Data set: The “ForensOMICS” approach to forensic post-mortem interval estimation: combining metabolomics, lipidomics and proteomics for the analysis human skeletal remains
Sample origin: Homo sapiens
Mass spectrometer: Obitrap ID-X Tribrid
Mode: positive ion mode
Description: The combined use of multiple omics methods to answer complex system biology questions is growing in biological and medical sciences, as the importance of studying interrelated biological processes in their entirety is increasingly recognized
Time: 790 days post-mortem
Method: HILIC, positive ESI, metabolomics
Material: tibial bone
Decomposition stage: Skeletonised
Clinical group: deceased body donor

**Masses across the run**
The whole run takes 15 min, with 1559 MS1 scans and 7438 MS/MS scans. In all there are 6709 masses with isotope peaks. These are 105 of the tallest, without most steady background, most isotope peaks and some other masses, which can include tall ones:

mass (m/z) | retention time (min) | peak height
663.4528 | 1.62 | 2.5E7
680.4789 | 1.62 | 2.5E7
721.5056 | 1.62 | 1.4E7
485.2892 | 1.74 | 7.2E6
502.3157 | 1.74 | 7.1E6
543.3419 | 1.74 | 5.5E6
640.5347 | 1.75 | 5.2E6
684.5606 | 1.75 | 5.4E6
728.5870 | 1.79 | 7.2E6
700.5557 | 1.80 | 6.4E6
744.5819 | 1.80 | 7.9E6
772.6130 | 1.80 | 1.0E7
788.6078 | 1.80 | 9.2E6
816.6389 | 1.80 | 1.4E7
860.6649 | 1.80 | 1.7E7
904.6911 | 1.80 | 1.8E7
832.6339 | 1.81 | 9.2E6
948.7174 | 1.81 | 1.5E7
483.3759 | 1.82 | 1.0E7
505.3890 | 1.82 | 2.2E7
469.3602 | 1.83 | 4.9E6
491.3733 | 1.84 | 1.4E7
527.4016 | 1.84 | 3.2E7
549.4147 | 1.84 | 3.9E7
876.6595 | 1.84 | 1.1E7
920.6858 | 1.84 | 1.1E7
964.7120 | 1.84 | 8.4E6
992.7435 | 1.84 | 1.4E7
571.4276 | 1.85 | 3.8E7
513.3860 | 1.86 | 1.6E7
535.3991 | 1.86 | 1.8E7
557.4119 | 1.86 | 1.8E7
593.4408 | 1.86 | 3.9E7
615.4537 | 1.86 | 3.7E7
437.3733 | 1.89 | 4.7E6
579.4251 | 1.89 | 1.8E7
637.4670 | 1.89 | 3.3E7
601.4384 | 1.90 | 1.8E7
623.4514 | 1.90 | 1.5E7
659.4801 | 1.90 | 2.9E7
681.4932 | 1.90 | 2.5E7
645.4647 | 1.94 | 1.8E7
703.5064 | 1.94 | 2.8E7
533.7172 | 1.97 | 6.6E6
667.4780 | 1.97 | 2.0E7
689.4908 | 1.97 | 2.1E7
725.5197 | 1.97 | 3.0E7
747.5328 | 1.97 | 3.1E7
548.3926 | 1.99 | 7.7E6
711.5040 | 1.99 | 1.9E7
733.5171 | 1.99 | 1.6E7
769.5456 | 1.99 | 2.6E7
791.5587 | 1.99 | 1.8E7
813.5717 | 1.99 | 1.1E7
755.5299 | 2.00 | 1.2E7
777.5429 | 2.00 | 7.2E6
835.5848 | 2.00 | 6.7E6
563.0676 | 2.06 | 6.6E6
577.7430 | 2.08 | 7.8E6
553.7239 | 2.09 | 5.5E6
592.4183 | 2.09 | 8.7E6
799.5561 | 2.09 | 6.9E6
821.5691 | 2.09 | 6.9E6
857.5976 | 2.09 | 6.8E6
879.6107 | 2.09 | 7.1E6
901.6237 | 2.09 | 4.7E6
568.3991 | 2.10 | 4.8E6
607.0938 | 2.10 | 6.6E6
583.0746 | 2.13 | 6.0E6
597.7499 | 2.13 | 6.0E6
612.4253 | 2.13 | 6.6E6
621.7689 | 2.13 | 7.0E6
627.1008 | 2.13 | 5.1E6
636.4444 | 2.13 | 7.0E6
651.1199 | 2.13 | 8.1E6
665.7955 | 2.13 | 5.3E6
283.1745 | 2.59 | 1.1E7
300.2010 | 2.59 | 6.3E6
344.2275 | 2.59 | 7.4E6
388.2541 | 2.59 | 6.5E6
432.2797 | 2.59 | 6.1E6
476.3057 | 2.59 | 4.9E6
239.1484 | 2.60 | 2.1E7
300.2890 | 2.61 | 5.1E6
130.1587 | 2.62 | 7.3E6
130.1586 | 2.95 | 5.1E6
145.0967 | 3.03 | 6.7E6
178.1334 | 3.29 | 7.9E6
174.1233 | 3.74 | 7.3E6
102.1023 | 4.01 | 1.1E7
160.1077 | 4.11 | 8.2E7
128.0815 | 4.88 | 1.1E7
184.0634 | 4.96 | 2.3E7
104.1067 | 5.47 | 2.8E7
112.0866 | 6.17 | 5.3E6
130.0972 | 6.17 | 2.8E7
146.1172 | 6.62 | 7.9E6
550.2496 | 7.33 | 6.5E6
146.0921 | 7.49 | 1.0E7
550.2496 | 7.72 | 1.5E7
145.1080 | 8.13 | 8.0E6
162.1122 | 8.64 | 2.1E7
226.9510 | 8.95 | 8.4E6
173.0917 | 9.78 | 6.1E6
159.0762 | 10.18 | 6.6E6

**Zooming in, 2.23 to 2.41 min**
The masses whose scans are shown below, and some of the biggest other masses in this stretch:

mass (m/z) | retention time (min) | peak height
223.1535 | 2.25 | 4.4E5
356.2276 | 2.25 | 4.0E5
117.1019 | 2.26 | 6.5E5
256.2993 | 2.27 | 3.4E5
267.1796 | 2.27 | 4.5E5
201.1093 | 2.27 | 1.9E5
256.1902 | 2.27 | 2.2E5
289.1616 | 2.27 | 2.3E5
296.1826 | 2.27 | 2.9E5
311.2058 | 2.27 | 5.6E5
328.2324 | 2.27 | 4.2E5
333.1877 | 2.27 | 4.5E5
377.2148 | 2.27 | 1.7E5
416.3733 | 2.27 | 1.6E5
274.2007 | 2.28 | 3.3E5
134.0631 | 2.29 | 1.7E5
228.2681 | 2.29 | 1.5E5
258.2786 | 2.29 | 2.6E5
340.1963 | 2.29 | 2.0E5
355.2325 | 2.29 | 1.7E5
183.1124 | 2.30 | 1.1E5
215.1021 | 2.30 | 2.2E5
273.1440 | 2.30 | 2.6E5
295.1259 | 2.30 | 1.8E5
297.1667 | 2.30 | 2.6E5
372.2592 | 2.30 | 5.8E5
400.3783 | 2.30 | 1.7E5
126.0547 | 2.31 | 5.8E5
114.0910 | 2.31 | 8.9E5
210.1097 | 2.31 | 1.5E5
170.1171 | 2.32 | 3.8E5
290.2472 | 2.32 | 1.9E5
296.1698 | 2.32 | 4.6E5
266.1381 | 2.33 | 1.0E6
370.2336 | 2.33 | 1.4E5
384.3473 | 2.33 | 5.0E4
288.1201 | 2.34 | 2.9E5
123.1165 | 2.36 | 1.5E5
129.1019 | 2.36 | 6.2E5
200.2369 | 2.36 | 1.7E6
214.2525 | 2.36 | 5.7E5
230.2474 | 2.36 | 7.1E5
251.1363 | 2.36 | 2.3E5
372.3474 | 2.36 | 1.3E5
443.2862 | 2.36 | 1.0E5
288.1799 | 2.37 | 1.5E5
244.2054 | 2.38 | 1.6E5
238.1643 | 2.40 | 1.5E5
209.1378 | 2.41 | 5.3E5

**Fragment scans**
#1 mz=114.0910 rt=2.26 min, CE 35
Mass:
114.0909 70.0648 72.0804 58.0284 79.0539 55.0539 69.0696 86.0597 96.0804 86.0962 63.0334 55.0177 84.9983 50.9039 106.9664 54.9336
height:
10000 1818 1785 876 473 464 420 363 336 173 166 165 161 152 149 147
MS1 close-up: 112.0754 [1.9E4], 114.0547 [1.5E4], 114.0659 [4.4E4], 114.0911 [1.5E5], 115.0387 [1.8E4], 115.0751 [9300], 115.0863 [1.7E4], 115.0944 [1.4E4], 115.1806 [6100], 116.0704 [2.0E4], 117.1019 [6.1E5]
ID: Composition C6H12NO+; not identified further. Confidence 1.00.
Peak assignments:
114.0909 C6H12NO+ (precursor)
96.0804 C6H10N+ (loss of H2O)
86.0962 C5H12N+ (loss of CO)
86.0597 C4H8NO+ (loss of C2H4)
79.0539 C6H7+ (loss of H2O + NH3)
72.0804 C4H10N+ (loss of C2H2O)
70.0648 C4H8N+ (loss of C2H4O)
69.0696 C5H9+ (loss of CH3NO)
58.0284 C2H4NO+ (loss of C4H8)
55.0539 C4H7+ (loss of C2H5NO)
55.0177 C3H3O+ (loss of C3H9N)

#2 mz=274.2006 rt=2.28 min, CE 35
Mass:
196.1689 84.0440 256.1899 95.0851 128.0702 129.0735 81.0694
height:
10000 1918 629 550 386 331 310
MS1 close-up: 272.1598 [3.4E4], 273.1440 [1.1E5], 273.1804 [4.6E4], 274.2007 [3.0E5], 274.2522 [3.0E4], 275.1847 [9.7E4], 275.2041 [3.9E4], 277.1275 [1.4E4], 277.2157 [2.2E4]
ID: Ion C14H28NO4+, likely [M+H]+ of C14H27NO4; structure open. Confidence 0.76.
Peak assignments:
256.1899 C14H26NO3+ (loss of H2O)
196.1689 C12H22NO+ (loss of C2H6O3)
95.0851 C7H11+
84.0440 C4H6NO+

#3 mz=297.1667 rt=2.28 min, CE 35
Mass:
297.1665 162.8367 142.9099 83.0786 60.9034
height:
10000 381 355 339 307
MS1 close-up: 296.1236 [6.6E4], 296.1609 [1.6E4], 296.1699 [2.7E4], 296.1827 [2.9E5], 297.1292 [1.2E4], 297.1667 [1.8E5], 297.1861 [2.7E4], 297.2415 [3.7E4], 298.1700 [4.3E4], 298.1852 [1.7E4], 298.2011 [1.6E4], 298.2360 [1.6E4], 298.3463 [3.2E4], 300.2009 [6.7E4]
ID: Best ion formula, uncertain: C14H26NaO5+. This ion alone may not settle the call.

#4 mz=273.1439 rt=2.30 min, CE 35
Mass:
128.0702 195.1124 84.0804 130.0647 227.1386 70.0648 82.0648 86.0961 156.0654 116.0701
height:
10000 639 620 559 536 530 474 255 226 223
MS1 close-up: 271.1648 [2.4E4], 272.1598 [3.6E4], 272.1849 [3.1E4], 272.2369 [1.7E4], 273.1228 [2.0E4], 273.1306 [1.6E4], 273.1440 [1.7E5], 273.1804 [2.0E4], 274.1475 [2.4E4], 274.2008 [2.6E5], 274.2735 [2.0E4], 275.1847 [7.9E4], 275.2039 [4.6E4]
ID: Ion C12H21N2O5+, likely [M+H]+ of C12H20N2O5; structure open. Confidence 0.98. Class: Carboxylic acids and derivatives.
Structure candidates for C12H20N2O5 [M+H]+, most likely first:
COC(=O)N1CCCC1C(=O)NC(C(=O)O)C(C)C (in silico) 22%
none of these 78%
Peak assignments:
227.1386 C11H19N2O3+ (loss of CH2O2)
195.1124 C10H15N2O2+ (loss of C2H6O3)
130.0647 C9H8N+
128.0702 C6H10NO2+
84.0804 C5H10N+
82.0648 C5H8N+
70.0648 C4H8N+

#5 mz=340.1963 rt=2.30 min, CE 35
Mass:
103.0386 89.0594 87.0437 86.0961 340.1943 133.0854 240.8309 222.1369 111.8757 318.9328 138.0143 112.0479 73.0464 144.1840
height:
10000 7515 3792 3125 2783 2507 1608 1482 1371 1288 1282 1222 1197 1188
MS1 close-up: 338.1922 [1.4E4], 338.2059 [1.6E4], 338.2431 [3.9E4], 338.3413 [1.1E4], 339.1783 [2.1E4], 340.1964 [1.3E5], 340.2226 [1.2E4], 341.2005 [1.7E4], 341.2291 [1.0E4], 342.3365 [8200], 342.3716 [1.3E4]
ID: Best ion formula, uncertain: C14H30NO8+. Confidence 0.82.
Peak assignments:
340.1943 C14H30NO8+ (precursor)
133.0854 C6H13O3+
103.0386 C4H7O3+
89.0594 C4H9O2+
87.0437 C4H7O2+
86.0961 C5H12N+

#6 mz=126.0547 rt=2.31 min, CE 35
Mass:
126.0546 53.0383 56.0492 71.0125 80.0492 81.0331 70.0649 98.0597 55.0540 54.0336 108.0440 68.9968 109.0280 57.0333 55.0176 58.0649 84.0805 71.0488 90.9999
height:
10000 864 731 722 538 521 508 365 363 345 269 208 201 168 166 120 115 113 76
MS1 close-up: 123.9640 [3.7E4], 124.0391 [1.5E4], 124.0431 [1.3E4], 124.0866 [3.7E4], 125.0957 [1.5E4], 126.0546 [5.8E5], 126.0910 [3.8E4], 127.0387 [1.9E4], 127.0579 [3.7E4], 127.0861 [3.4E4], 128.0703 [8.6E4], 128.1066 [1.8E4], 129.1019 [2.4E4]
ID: Composition C6H8NO2+; not identified further. Possibly formed in the source. Confidence 1.00.
Peak assignments:
126.0546 C6H8NO2+ (precursor)
109.0280 C6H5O2+ (loss of NH3)
108.0440 C6H6NO+ (loss of H2O)
98.0597 C5H8NO+ (loss of CO)
81.0331 C5H5O+ (loss of CH3NO)
80.0492 C5H6N+ (loss of CH2O2)
71.0488 C4H7O+ (loss of C2HNO)
71.0125 C3H3O2+ (loss of C3H5N)
70.0649 C4H8N+ (loss of C2O2)
68.9968 C3HO2+ (loss of C3H7N)
57.0333 C3H5O+ (loss of C3H3NO)
56.0492 C3H6N+ (loss of C3H2O2)
55.0540 C4H7+ (loss of C2HNO2)
55.0176 C3H3O+ (loss of C3H5NO)
54.0336 C3H4N+ (loss of C3H4O2)
53.0383 C4H5+ (loss of C2H3NO2)

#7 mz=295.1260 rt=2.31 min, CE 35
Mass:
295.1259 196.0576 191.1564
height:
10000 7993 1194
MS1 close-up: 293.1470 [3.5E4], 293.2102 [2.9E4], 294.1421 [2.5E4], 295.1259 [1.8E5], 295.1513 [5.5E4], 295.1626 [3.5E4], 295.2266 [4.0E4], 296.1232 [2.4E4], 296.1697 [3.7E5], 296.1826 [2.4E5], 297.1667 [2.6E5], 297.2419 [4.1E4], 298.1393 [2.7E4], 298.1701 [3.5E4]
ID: Appears at about the same time as scan 4, and the two masses fit one molecule, C12H20N2O5, as [M+H]+ there and [M+Na]+ here. The ion is then C12H20N2NaO5+.
Peak assignments:
295.1259 C12H20N2NaO5+ (precursor)
196.0576 C7H11NNaO4+ (loss of C5H9NO)

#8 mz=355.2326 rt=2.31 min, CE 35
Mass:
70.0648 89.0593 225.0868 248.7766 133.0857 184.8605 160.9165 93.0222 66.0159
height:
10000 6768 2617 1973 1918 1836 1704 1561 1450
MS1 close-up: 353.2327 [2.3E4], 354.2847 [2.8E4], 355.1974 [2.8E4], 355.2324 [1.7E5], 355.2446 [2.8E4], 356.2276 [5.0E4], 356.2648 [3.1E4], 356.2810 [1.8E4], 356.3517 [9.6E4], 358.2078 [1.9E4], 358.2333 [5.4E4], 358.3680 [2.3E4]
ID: No formula scored well. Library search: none.

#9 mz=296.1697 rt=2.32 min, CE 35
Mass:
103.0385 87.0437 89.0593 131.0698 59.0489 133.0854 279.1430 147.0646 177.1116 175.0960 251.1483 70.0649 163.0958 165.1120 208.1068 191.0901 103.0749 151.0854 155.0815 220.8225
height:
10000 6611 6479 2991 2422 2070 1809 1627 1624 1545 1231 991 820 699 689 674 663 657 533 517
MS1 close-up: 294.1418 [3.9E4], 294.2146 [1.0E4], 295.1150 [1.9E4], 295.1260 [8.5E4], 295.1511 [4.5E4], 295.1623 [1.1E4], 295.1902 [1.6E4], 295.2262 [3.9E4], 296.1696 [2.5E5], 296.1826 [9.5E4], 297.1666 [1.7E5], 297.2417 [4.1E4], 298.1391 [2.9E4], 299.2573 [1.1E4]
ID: Composition C12H26NO7+; not identified further. Confidence 0.91.
Peak assignments:
279.1430 C12H23O7+ (loss of NH3)
251.1483 C11H23O6+ (loss of CH3NO)
191.0901 C8H15O5+
177.1116 C8H17O4+
175.0960 C8H15O4+
165.1120 C7H17O4+
163.0958 C7H15O4+
147.0646 C6H11O4+
133.0854 C6H13O3+
131.0698 C6H11O3+
103.0749 C5H11O2+
103.0385 C4H7O3+
89.0593 C4H9O2+
87.0437 C4H7O2+
59.0489 C3H7O+

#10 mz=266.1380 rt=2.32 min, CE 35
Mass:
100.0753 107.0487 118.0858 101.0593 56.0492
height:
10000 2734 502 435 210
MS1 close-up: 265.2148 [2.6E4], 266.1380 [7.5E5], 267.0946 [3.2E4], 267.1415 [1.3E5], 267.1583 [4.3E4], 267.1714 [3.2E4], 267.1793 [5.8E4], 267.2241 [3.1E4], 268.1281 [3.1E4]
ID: Composition C14H20NO4+; not identified further. Confidence 1.00.
Peak assignments:
118.0858 C5H12NO2+
107.0487 C7H7O+
101.0593 C5H9O2+
100.0753 C5H10NO+

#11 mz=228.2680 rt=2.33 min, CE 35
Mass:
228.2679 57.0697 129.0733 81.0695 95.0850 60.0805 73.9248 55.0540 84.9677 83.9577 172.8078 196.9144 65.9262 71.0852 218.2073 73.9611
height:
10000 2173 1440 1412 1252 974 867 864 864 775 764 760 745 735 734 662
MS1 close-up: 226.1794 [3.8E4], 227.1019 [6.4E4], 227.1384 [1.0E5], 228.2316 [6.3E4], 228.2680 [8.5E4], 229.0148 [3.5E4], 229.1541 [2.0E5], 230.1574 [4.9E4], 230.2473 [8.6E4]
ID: Best ion formula, uncertain: C15H34N+.

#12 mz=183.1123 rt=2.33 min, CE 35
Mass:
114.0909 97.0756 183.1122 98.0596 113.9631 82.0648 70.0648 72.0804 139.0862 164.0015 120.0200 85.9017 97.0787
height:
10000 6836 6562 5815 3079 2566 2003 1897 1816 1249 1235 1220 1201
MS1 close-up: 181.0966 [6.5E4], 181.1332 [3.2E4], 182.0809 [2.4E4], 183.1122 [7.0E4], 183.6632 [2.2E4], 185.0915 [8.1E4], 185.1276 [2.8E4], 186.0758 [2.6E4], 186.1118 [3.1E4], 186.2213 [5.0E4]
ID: Composition C9H15N2O2+; not identified further. Confidence 0.98.
Peak assignments:
183.1122 C9H15N2O2+ (precursor)
139.0862 C7H11N2O+ (loss of C2H4O)
114.0909 C6H12NO+ (loss of C3H3NO)
98.0596 C5H8NO+ (loss of C4H7NO)
97.0756 C5H9N2+ (loss of C4H6O2)
82.0648 C5H8N+
72.0804 C4H10N+
70.0648 C4H8N+

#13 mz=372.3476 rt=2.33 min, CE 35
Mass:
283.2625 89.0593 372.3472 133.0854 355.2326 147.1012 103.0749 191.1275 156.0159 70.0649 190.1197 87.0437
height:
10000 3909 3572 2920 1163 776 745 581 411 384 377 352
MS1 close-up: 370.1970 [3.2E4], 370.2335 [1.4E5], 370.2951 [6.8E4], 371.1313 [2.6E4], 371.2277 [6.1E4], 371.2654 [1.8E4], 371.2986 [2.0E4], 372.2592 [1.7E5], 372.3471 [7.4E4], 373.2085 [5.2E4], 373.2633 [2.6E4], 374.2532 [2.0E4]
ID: [M]+ of C22H46NO3; a weak lead is 2-hexadecanoyloxyethyl-(2-hydroxyethyl)-dimethylazanium, CCCCCCCCCCCCCCCC(=O)OCC[N+](C)(C)CCO or something close to it. This scan alone may not settle the call. Confidence 0.64. The spectrum may be mixed.
Peak assignments:
372.3472 C22H46NO3+ (precursor)
283.2625 C18H35O2+ (loss of C4H11NO)
147.1012 C7H15O3+
103.0749 C5H11O2+

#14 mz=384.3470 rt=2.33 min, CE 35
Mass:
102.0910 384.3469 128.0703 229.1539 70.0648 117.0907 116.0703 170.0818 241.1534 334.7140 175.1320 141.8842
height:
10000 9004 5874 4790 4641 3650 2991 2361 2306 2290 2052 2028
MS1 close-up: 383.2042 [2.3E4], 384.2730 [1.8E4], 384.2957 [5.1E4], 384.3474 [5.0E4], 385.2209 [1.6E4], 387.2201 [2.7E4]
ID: Composition C23H46NO3+; not identified further. This scan alone may not settle the call. Confidence 0.95. The spectrum may be mixed.
Peak assignments:
384.3469 C23H46NO3+ (precursor)
175.1320 C9H19O3+
128.0703 C6H10NO2+
117.0907 C6H13O2+
116.0703 C5H10NO2+
102.0910 C5H12NO+
70.0648 C4H8N+

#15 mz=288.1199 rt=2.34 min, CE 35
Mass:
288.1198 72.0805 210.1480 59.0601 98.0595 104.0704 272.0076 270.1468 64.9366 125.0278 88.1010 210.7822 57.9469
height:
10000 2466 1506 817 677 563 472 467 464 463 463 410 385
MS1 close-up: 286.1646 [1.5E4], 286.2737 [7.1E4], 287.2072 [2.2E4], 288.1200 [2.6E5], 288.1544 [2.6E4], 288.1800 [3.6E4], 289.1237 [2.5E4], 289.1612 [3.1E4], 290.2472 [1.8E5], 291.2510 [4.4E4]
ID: Composition C14H19NNaO4+; not identified further. This ion alone may not settle the call.

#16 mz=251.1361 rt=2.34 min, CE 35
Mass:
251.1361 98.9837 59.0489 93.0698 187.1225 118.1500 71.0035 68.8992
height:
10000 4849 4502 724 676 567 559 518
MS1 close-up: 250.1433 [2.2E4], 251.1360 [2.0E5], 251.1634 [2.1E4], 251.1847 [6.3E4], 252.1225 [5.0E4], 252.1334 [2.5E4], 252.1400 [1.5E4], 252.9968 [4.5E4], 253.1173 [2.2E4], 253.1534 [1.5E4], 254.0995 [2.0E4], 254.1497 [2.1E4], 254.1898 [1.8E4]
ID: Best ion formula, uncertain: C11H20N2NaO3+. This ion alone may not settle the call. Confidence 0.74.
Peak assignments:
251.1361 C11H20N2NaO3+ (precursor)
93.0698 C7H9+
59.0489 C3H7O+

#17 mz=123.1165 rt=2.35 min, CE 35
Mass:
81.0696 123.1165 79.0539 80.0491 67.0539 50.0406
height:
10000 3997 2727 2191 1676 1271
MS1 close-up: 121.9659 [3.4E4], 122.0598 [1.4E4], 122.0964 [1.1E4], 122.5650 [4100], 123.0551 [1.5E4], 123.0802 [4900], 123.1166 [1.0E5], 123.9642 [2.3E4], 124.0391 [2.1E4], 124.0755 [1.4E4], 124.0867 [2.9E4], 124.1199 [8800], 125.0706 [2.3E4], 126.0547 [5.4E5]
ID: Composition C9H15+; not identified further. Confidence 1.00.
Peak assignments:
123.1165 C9H15+ (precursor)
81.0696 C6H9+ (loss of C3H6)
79.0539 C6H7+ (loss of C3H8)
67.0539 C5H7+ (loss of C4H8)

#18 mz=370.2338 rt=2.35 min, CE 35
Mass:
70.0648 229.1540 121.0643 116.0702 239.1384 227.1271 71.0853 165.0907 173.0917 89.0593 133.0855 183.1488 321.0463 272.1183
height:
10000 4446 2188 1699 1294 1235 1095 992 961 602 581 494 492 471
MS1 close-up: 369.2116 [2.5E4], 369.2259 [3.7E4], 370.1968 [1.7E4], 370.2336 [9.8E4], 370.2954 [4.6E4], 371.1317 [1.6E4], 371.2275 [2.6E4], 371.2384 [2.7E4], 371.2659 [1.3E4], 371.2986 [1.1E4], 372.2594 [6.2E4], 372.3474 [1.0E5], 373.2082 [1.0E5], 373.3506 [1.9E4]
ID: Best ion formula, uncertain: C18H32N3O5+. Confidence 0.64.
Peak assignments:
239.1384 C12H19N2O3+
229.1540 C11H21N2O3+
227.1271 C12H19O4+
183.1488 C10H19N2O+
173.0917 C7H13N2O3+
165.0907 C10H13O2+
121.0643 C8H9O+
116.0702 C5H10NO2+
71.0853 C5H11+
70.0648 C4H8N+

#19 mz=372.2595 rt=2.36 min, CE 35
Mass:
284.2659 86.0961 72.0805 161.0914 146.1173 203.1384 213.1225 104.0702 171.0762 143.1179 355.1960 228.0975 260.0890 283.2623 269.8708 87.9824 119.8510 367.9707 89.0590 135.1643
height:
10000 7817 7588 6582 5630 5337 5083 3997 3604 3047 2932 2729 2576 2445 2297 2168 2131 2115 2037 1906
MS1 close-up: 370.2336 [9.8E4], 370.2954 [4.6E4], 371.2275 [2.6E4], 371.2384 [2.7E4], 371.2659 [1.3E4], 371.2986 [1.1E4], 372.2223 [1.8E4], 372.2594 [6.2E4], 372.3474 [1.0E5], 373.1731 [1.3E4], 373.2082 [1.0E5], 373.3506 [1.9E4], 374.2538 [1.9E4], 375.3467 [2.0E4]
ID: No formula scored well. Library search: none. The spectrum may be mixed.

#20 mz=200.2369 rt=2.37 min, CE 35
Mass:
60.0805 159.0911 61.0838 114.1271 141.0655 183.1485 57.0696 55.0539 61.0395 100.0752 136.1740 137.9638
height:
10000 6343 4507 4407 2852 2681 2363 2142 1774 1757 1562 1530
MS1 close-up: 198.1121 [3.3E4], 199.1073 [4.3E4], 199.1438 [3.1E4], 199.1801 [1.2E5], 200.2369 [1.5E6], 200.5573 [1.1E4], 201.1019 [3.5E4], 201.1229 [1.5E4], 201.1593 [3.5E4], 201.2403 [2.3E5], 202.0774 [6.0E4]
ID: Composition C13H30N+; not identified further. Some main peaks are unassigned, so the spectrum may be mixed.

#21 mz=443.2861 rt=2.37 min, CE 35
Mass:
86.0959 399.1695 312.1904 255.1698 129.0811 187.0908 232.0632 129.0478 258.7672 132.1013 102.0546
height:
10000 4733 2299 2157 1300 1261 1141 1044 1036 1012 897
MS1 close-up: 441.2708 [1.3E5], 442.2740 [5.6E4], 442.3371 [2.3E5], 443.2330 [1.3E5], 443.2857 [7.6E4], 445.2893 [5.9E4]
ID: No formula scored well. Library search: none. The spectrum may be mixed.

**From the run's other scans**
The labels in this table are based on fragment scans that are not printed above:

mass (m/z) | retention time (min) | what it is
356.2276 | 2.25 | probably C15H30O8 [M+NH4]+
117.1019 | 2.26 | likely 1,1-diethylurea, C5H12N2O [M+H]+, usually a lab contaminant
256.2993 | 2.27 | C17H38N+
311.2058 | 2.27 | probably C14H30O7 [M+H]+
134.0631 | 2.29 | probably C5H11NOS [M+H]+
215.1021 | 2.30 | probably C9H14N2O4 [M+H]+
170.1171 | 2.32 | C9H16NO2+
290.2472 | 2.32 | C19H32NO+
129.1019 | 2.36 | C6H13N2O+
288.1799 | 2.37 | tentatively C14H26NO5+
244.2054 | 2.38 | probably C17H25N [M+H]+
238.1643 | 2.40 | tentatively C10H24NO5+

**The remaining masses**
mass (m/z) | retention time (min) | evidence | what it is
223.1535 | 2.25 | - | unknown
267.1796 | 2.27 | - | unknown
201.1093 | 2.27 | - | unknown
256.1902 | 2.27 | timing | probably [M+H-H2O]+ of the molecule that gives 274.2007 (C14H27NO4)
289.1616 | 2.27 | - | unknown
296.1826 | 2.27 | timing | probably [M+Na]+ of the molecule that gives 274.2007 (C14H27NO4)
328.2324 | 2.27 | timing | probably [M+NH4]+ of the molecule that gives 311.2058 (C14H30O7)
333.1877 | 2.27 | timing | probably [M+Na]+ of the molecule that gives 311.2058 (C14H30O7)
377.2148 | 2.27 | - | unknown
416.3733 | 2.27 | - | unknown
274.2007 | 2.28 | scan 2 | probably C14H27NO4 [M+H]+
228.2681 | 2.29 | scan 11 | tentatively C15H34N+
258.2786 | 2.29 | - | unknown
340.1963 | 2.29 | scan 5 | tentatively C14H30NO8+
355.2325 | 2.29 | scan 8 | unknown
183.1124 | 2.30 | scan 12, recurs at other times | C9H15N2O2+ (perhaps background, or a peak's tail)
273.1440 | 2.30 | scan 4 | probably C12H20N2O5 [M+H]+
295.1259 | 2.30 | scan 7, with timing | probably [M+Na]+ of the molecule that gives 273.1440 (C12H20N2O5)
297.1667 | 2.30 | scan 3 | tentatively C14H26NaO5+
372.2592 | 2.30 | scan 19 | unknown
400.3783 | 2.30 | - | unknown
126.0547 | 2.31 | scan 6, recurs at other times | C6H8NO2+ (perhaps background, or a peak's tail)
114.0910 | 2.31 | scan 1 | C6H12NO+
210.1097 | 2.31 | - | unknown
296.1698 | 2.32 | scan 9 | C12H26NO7+
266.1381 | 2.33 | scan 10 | C14H20NO4+
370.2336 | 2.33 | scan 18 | tentatively C18H32N3O5+
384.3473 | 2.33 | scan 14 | probably C23H46NO3+ (the spectrum may be mixed)
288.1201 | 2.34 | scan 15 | probably C14H19NNaO4+
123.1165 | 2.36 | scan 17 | C9H15+
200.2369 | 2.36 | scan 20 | probably C13H30N+ (the spectrum may be mixed)
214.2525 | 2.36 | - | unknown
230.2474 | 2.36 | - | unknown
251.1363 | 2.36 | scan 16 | tentatively C11H20N2NaO3+
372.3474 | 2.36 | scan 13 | tentatively 2-hexadecanoyloxyethyl-(2-hydroxyethyl)-dimethylazanium or an isomer, C22H46NO3 [M]+ (the spectrum may be mixed)
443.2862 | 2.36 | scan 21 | unknown
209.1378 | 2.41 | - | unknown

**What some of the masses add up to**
- At 2.27 min, 3 masses probably come from one molecule, C14H30O7: 311.2058 [M+H]+, 333.1877 [M+Na]+ and 328.2324 [M+NH4]+.
- At 2.28 min, 3 masses probably come from one molecule, C14H27NO4: 274.2007 [M+H]+, 296.1826 [M+Na]+ and 256.1902 [M+H-H2O]+.
- At 2.30 min, 2 masses probably come from one molecule, C12H20N2O5: 273.1440 [M+H]+ and 295.1259 [M+Na]+.